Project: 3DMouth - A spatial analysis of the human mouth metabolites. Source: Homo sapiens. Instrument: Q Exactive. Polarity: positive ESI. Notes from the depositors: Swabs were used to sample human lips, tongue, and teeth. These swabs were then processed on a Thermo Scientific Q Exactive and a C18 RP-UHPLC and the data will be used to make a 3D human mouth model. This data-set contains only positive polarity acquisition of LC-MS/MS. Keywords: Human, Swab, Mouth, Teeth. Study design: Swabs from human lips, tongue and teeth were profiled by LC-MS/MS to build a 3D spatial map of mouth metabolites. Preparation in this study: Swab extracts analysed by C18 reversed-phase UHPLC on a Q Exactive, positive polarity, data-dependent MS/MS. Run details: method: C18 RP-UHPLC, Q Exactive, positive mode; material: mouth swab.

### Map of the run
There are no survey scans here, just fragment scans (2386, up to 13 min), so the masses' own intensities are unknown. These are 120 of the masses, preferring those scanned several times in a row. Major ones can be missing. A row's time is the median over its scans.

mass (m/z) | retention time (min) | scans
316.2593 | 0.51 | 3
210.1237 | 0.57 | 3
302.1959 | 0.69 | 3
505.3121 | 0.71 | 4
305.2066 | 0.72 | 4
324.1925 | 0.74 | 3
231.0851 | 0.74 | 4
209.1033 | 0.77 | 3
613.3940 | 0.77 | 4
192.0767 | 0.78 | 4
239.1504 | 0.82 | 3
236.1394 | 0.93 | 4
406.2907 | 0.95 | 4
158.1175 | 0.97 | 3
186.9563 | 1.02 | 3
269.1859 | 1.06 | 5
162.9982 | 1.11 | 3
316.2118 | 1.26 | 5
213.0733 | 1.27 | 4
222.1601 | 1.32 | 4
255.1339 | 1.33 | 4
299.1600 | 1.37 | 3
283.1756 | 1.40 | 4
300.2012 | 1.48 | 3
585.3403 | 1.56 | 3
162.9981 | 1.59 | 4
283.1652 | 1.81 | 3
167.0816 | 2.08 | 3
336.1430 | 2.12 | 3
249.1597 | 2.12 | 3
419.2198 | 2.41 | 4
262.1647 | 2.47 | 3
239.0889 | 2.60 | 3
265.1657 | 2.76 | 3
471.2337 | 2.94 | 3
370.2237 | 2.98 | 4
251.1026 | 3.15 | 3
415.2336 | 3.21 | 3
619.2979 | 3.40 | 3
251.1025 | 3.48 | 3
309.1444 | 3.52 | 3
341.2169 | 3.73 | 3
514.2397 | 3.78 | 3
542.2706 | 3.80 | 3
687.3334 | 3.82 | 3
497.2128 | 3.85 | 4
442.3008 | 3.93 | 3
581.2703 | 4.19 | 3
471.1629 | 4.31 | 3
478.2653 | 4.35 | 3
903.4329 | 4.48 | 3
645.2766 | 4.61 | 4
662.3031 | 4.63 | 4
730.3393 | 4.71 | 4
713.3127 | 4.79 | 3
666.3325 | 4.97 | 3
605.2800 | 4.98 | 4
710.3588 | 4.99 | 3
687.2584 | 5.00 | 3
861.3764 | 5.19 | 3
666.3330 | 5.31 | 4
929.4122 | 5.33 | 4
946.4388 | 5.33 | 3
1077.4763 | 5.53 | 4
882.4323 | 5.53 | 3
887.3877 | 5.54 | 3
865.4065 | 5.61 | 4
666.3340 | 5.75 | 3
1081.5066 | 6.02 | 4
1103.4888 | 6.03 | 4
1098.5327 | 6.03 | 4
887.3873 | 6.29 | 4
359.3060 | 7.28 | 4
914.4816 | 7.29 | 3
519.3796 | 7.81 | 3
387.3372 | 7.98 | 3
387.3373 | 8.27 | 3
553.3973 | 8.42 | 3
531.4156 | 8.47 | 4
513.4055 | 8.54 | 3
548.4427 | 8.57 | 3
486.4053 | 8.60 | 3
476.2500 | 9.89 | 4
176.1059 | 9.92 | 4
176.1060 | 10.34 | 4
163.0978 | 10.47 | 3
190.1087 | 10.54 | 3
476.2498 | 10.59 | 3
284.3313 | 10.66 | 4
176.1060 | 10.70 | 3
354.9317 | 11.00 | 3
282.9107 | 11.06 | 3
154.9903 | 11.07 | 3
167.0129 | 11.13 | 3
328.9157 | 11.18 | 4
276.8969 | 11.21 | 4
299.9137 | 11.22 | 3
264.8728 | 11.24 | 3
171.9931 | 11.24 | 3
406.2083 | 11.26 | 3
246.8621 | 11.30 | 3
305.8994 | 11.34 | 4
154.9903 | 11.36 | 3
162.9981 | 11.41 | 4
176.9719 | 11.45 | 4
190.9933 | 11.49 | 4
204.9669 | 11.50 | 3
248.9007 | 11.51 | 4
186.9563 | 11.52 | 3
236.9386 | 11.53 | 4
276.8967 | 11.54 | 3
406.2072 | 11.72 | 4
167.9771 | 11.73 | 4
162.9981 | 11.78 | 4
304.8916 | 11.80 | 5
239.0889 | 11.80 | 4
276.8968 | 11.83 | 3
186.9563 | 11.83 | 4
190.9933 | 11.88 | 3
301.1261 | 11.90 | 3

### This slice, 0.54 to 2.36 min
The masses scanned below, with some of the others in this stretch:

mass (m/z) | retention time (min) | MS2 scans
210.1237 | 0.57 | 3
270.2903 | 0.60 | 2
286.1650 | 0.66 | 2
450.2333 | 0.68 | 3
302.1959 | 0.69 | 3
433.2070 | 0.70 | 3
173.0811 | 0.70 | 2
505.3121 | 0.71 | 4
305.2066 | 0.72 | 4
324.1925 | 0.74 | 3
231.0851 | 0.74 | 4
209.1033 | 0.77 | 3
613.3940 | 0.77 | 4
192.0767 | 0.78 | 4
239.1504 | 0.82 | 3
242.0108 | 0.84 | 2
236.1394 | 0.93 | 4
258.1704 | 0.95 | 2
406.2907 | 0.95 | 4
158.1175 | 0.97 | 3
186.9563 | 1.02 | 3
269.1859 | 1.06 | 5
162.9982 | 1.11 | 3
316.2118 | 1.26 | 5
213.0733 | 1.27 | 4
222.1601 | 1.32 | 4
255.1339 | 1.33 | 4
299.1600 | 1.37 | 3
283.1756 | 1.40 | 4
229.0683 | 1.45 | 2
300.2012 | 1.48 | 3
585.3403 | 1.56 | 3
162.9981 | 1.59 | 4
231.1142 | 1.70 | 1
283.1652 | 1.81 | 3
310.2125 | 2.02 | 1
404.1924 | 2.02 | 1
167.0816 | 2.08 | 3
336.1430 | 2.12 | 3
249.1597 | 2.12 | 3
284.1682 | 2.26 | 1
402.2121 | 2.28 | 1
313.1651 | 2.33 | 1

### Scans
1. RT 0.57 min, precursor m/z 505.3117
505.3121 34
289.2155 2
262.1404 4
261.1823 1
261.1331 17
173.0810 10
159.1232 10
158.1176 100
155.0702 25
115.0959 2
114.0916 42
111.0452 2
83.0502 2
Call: Best ion formula, uncertain: C24H45N2O9+. Confidence 0.50.
Fragment ions:
- 114.0916: C6H12NO+
- 158.1176: C8H16NO2+
- 173.0810: C8H13O4+
- 261.1331: C12H21O6+
- 505.3121: C24H45N2O9+ precursor

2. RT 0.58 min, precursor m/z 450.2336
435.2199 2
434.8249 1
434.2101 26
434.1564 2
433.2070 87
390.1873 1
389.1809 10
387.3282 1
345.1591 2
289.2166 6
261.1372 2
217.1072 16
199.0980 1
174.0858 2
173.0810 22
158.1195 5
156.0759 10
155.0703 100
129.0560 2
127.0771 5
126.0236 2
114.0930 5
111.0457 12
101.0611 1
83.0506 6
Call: [M+NH4]+ of C20H32O10, probably 1,4,7,14,17,20-hexaoxacyclohexacosane-8,13,21,26-tetrone, O=C1CCCCC(=O)OCCOCCOC(=O)CCCCC(=O)OCCOCCO1. Confidence 0.74.
Fragment ions:
- 83.0506: C5H7O+
- 111.0457: C6H7O2+
- 173.0810: C8H13O4+
- 217.1072: C10H17O5+
- 289.2166: C19H29O2+
- 389.1809: C18H29O9+ (C2H7NO lost)
- 433.2070: C20H33O10+ (NH3 lost)
Candidates for C20H32O10 [M+NH4]+, with the chance of each:
- 1,4,7,14,17,20-hexaoxacyclohexacosane-8,13,21,26-tetrone, O=C1CCCCC(=O)OCCOCCOC(=O)CCCCC(=O)OCCOCCO1, p=0.74
- not listed, p=0.26

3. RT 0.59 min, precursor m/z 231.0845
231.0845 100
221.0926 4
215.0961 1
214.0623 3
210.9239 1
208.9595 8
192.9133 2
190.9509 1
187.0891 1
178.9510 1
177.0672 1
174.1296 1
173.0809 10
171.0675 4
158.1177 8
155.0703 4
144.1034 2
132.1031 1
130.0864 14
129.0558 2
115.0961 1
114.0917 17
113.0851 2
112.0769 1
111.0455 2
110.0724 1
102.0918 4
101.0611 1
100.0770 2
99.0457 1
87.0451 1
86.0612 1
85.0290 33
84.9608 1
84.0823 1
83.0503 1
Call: C9H12N4NaO2+; most likely C9H12N4O2 as [M+Na]+. No structure assigned. A better scan would help confirm this. Confidence 0.71.
Fragment ions:
- 85.0290: C4H5O2+
- 100.0770: C5H10NO+
- 111.0455: C6H7O2+
- 114.0917: C6H12NO+
- 171.0675: C9H7N4+
- 173.0809: C7H10N4Na+ (C2H2O2 lost)
- 231.0845: C9H12N4NaO2+ precursor

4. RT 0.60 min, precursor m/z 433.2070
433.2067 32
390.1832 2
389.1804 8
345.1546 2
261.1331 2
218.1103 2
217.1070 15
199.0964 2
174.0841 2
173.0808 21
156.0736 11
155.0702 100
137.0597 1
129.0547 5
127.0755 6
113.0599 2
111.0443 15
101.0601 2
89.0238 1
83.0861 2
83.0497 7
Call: [M+H]+ of C20H32O10; best candidate, uncertain: 1,4,7,14,17,20-hexaoxacyclohexacosane-8,13,21,26-tetrone, O=C1CCCCC(=O)OCCOCCOC(=O)CCCCC(=O)OCCOCCO1. Confidence 0.67. Likely class: Carboxylic acids and derivatives.
Fragment ions:
- 83.0497: C5H7O+
- 111.0443: C6H7O2+
- 127.0755: C7H11O2+
- 129.0547: C6H9O3+
- 173.0808: C8H13O4+
- 217.1070: C10H17O5+
- 389.1804: C18H29O9+ (C2H4O lost)
- 433.2067: C20H33O10+ precursor
Candidates for C20H32O10 [M+H]+, with the chance of each:
- 1,4,7,14,17,20-hexaoxacyclohexacosane-8,13,21,26-tetrone, O=C1CCCCC(=O)OCCOCCOC(=O)CCCCC(=O)OCCOCCO1, p=0.67
- not listed, p=0.33

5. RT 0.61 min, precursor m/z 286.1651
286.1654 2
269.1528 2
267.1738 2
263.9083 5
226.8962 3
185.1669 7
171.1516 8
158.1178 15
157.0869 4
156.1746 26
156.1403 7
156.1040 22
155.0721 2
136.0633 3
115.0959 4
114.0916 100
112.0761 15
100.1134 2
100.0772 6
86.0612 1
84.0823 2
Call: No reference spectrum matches. Tentative formulas, best first: C14H24NO5+ 0.54. Assuming C14H24NO5+: fragments: 158.1178 C8H16NO2+, 156.1746 C10H22N+, 114.0916 C6H12NO+, 112.0761 C6H10NO+, 100.0772 C5H10NO+.

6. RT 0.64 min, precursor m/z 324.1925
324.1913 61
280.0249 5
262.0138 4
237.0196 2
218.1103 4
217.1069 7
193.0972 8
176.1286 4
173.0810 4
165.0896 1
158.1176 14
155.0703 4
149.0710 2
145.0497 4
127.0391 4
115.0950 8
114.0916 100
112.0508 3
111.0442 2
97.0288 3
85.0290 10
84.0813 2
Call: C16H26N3O4+; most likely C16H25N3O4 as [M+H]+. No structure assigned. Confidence 0.88.
Fragment ions:
- 85.0290: C4H5O2+
- 114.0916: C6H12NO+
- 158.1176: C8H16NO2+
- 173.0810: C8H13O4+
- 176.1286: C8H18NO3+
- 193.0972: C10H13N2O2+
- 324.1913: C16H26N3O4+ precursor

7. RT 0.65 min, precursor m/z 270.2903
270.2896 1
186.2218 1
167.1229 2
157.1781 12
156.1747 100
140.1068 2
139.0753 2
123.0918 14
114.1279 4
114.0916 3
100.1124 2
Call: Best ion formula, uncertain: C16H36N3+. Confidence 0.61.
Fragment ions:
- 114.1279: C7H16N+
- 156.1747: C10H22N+
- 270.2896: C16H36N3+ precursor

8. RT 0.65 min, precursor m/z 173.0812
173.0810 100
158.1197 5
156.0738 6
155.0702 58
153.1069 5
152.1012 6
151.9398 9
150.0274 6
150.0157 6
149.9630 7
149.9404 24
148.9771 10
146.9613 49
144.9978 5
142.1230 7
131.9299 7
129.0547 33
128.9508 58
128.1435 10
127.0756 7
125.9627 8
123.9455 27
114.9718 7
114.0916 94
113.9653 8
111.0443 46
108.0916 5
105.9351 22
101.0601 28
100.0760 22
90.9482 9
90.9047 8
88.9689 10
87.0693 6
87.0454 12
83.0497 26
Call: Composition C8H13O4+; not identified further. A better scan would help confirm this.

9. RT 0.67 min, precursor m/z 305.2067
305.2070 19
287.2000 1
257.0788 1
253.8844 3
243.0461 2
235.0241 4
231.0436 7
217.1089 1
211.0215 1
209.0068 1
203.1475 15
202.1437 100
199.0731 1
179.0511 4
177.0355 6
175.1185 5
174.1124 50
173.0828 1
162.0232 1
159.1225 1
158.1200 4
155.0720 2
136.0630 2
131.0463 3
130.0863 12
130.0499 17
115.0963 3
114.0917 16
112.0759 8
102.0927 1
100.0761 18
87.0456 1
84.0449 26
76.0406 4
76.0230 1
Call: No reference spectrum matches. Tentative formulas, best first: C14H29N2O5+ 0.87. The first would be C14H28N2O5 as [M+H]+. Assuming C14H29N2O5+: fragment formulas: 202.1437 C10H20NO3+, 174.1124 C8H16NO3+, 130.0863 C6H12NO2+, 130.0499 C5H8NO3+, 114.0917 C6H12NO+, 112.0759 C6H10NO+, 100.0761 C5H10NO+, 84.0449 C4H6NO+, 76.0406 C2H6NO2+.

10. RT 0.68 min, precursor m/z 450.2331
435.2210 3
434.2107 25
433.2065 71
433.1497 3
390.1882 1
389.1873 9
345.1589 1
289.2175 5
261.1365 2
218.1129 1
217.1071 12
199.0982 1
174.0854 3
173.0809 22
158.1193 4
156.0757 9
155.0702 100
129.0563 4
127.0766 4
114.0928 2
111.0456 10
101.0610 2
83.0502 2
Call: [M+NH4]+ of C20H32O10, probably 1,4,7,14,17,20-hexaoxacyclohexacosane-8,13,21,26-tetrone, O=C1CCCCC(=O)OCCOCCOC(=O)CCCCC(=O)OCCOCCO1. Confidence 0.74.
Fragment ions:
- 111.0456: C6H7O2+
- 173.0809: C8H13O4+
- 217.1071: C10H17O5+
- 289.2175: C19H29O2+
- 433.2065: C20H33O10+ (NH3 lost)
Candidates for C20H32O10 [M+NH4]+, with the chance of each:
- 1,4,7,14,17,20-hexaoxacyclohexacosane-8,13,21,26-tetrone, O=C1CCCCC(=O)OCCOCCOC(=O)CCCCC(=O)OCCOCCO1, p=0.74
- not listed, p=0.26

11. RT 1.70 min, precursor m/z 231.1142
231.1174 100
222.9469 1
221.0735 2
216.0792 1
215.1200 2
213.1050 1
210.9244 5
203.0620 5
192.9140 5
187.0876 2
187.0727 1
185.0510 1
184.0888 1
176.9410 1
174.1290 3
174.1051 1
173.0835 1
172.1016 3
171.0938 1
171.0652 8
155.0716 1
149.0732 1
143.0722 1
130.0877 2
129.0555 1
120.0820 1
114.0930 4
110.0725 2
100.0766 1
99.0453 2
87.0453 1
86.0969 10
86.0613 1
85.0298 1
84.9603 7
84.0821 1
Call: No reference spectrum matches. Formula: undetermined. Precursor loses H2O to 213.1050, C2H4O2 to 171.0938. By mass alone: 120.0820 C8H10N+, 99.0453 C5H7O2+, 87.0453 C4H7O2+, 86.0613 C4H8NO+, 85.0298 C4H5O2+, 84.0821 C5H10N+.

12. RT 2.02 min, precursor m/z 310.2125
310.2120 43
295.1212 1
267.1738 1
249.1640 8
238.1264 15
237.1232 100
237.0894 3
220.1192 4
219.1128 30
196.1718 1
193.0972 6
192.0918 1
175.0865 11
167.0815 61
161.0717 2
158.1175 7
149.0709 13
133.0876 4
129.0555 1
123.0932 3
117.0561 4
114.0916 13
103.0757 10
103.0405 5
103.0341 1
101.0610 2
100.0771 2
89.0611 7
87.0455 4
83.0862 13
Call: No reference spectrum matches. Tentative formulas, best first: C16H28N3O3+ 0.40. By mass alone: 89.0611 C4H9O2+, 83.0862 C6H11+.

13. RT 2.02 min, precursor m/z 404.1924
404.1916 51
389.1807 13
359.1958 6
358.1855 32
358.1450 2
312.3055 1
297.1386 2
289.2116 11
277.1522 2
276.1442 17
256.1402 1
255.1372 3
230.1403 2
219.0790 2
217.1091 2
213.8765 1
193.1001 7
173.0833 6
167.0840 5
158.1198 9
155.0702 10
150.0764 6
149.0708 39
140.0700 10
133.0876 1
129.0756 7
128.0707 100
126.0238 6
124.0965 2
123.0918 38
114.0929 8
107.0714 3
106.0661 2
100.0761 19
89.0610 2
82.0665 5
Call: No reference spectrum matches. Formula: undetermined. Precursor loses CH2O2 to 358.1855. By mass alone: 123.0918 C7H11N2+, 114.0929 C6H12NO+.

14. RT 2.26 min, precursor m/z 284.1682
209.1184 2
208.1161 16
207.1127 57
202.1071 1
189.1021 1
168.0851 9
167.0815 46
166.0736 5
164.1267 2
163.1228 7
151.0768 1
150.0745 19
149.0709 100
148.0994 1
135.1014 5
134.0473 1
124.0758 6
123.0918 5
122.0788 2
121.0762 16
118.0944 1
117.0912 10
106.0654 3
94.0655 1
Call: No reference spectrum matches. Formula: undetermined. By mass alone: 135.1014 C6H15O3+.

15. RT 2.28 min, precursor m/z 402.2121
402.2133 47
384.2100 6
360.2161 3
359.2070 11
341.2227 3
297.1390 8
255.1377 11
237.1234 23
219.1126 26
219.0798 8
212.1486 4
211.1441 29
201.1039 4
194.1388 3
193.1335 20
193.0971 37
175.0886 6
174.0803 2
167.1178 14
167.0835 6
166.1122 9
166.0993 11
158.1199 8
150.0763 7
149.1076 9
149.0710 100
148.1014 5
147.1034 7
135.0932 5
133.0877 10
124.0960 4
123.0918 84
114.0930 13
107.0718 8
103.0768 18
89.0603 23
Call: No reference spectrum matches. Formula: undetermined. Precursor loses HNCO to 359.2070. By mass alone: 149.1076 C9H13N2+, 123.0918 C7H11N2+, 114.0930 C6H12NO+, 103.0768 C5H11O2+, 89.0603 C4H9O2+.

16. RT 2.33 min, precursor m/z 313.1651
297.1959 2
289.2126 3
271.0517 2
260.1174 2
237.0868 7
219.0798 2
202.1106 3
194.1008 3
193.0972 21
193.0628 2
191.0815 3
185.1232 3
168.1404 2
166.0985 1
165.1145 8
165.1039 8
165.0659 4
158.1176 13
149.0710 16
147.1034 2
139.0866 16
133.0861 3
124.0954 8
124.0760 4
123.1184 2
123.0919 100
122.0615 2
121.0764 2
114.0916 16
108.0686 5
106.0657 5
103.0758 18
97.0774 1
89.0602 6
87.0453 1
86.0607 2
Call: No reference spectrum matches. Tentative formulas, best first: C17H21N4O2+ 0.12. By mass alone: 123.0919 C7H11N2+, 89.0602 C4H9O2+.

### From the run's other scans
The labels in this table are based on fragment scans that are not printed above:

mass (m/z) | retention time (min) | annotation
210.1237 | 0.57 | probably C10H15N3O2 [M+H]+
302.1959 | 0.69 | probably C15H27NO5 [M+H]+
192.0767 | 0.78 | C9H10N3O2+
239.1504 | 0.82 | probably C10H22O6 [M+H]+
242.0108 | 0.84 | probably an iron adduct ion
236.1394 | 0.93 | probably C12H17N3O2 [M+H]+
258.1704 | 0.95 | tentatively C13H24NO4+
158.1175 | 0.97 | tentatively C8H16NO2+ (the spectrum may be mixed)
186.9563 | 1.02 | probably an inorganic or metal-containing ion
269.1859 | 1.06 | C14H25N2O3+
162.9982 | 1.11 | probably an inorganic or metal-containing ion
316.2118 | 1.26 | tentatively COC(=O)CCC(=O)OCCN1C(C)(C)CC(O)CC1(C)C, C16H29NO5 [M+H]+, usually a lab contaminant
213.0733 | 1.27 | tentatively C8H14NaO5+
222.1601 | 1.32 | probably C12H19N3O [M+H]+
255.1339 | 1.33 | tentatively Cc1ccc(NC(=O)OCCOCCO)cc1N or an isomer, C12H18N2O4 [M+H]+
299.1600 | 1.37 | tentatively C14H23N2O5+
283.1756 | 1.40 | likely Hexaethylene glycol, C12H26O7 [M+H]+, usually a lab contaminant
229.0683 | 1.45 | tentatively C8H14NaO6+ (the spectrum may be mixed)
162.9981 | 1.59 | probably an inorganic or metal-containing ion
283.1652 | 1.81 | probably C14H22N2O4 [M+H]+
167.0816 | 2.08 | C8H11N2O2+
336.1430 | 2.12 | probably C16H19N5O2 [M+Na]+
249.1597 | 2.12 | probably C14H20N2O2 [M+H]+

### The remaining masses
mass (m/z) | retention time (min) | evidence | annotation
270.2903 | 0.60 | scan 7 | tentatively C16H36N3+
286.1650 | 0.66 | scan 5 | no label
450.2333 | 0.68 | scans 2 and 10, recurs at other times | likely 1,4,7,14,17,20-hexaoxacyclohexacosane-8,13,21,26-tetrone, C20H32O10 [M+NH4]+, usually a lab contaminant (perhaps background, or a peak's tail)
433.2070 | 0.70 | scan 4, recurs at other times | tentatively 1,4,7,14,17,20-hexaoxacyclohexacosane-8,13,21,26-tetrone, C20H32O10 [M+H]+, usually a lab contaminant (perhaps background, or a peak's tail)
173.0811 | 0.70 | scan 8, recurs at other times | probably C8H13O4+ (perhaps background, or a peak's tail)
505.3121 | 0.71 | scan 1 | tentatively C24H45N2O9+
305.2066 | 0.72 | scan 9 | no label
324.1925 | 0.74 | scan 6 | probably C16H25N3O4 [M+H]+
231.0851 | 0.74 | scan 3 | probably C9H12N4O2 [M+Na]+
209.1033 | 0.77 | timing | probably [M+H]+ of the molecule that gives 231.0851 (C9H12N4O2)
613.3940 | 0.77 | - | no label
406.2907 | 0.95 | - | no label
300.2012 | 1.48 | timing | probably [M+NH4]+ of the molecule that gives 283.1756 (likely Hexaethylene glycol), usually a lab contaminant
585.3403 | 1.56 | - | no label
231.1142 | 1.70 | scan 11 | no label
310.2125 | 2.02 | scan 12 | no label
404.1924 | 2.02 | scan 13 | no label
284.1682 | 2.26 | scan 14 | no label
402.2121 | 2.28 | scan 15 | no label
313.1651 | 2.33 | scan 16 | no label

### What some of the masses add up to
- At 0.74 min, 2 masses probably come from one molecule, C9H12N4O2: 231.0851 [M+Na]+ and 209.1033 [M+H]+.
- At 1.40 min, 2 masses probably come from one molecule, likely Hexaethylene glycol (C12H26O7), usually a lab contaminant: 283.1756 [M+H]+ and 300.2012 [M+NH4]+.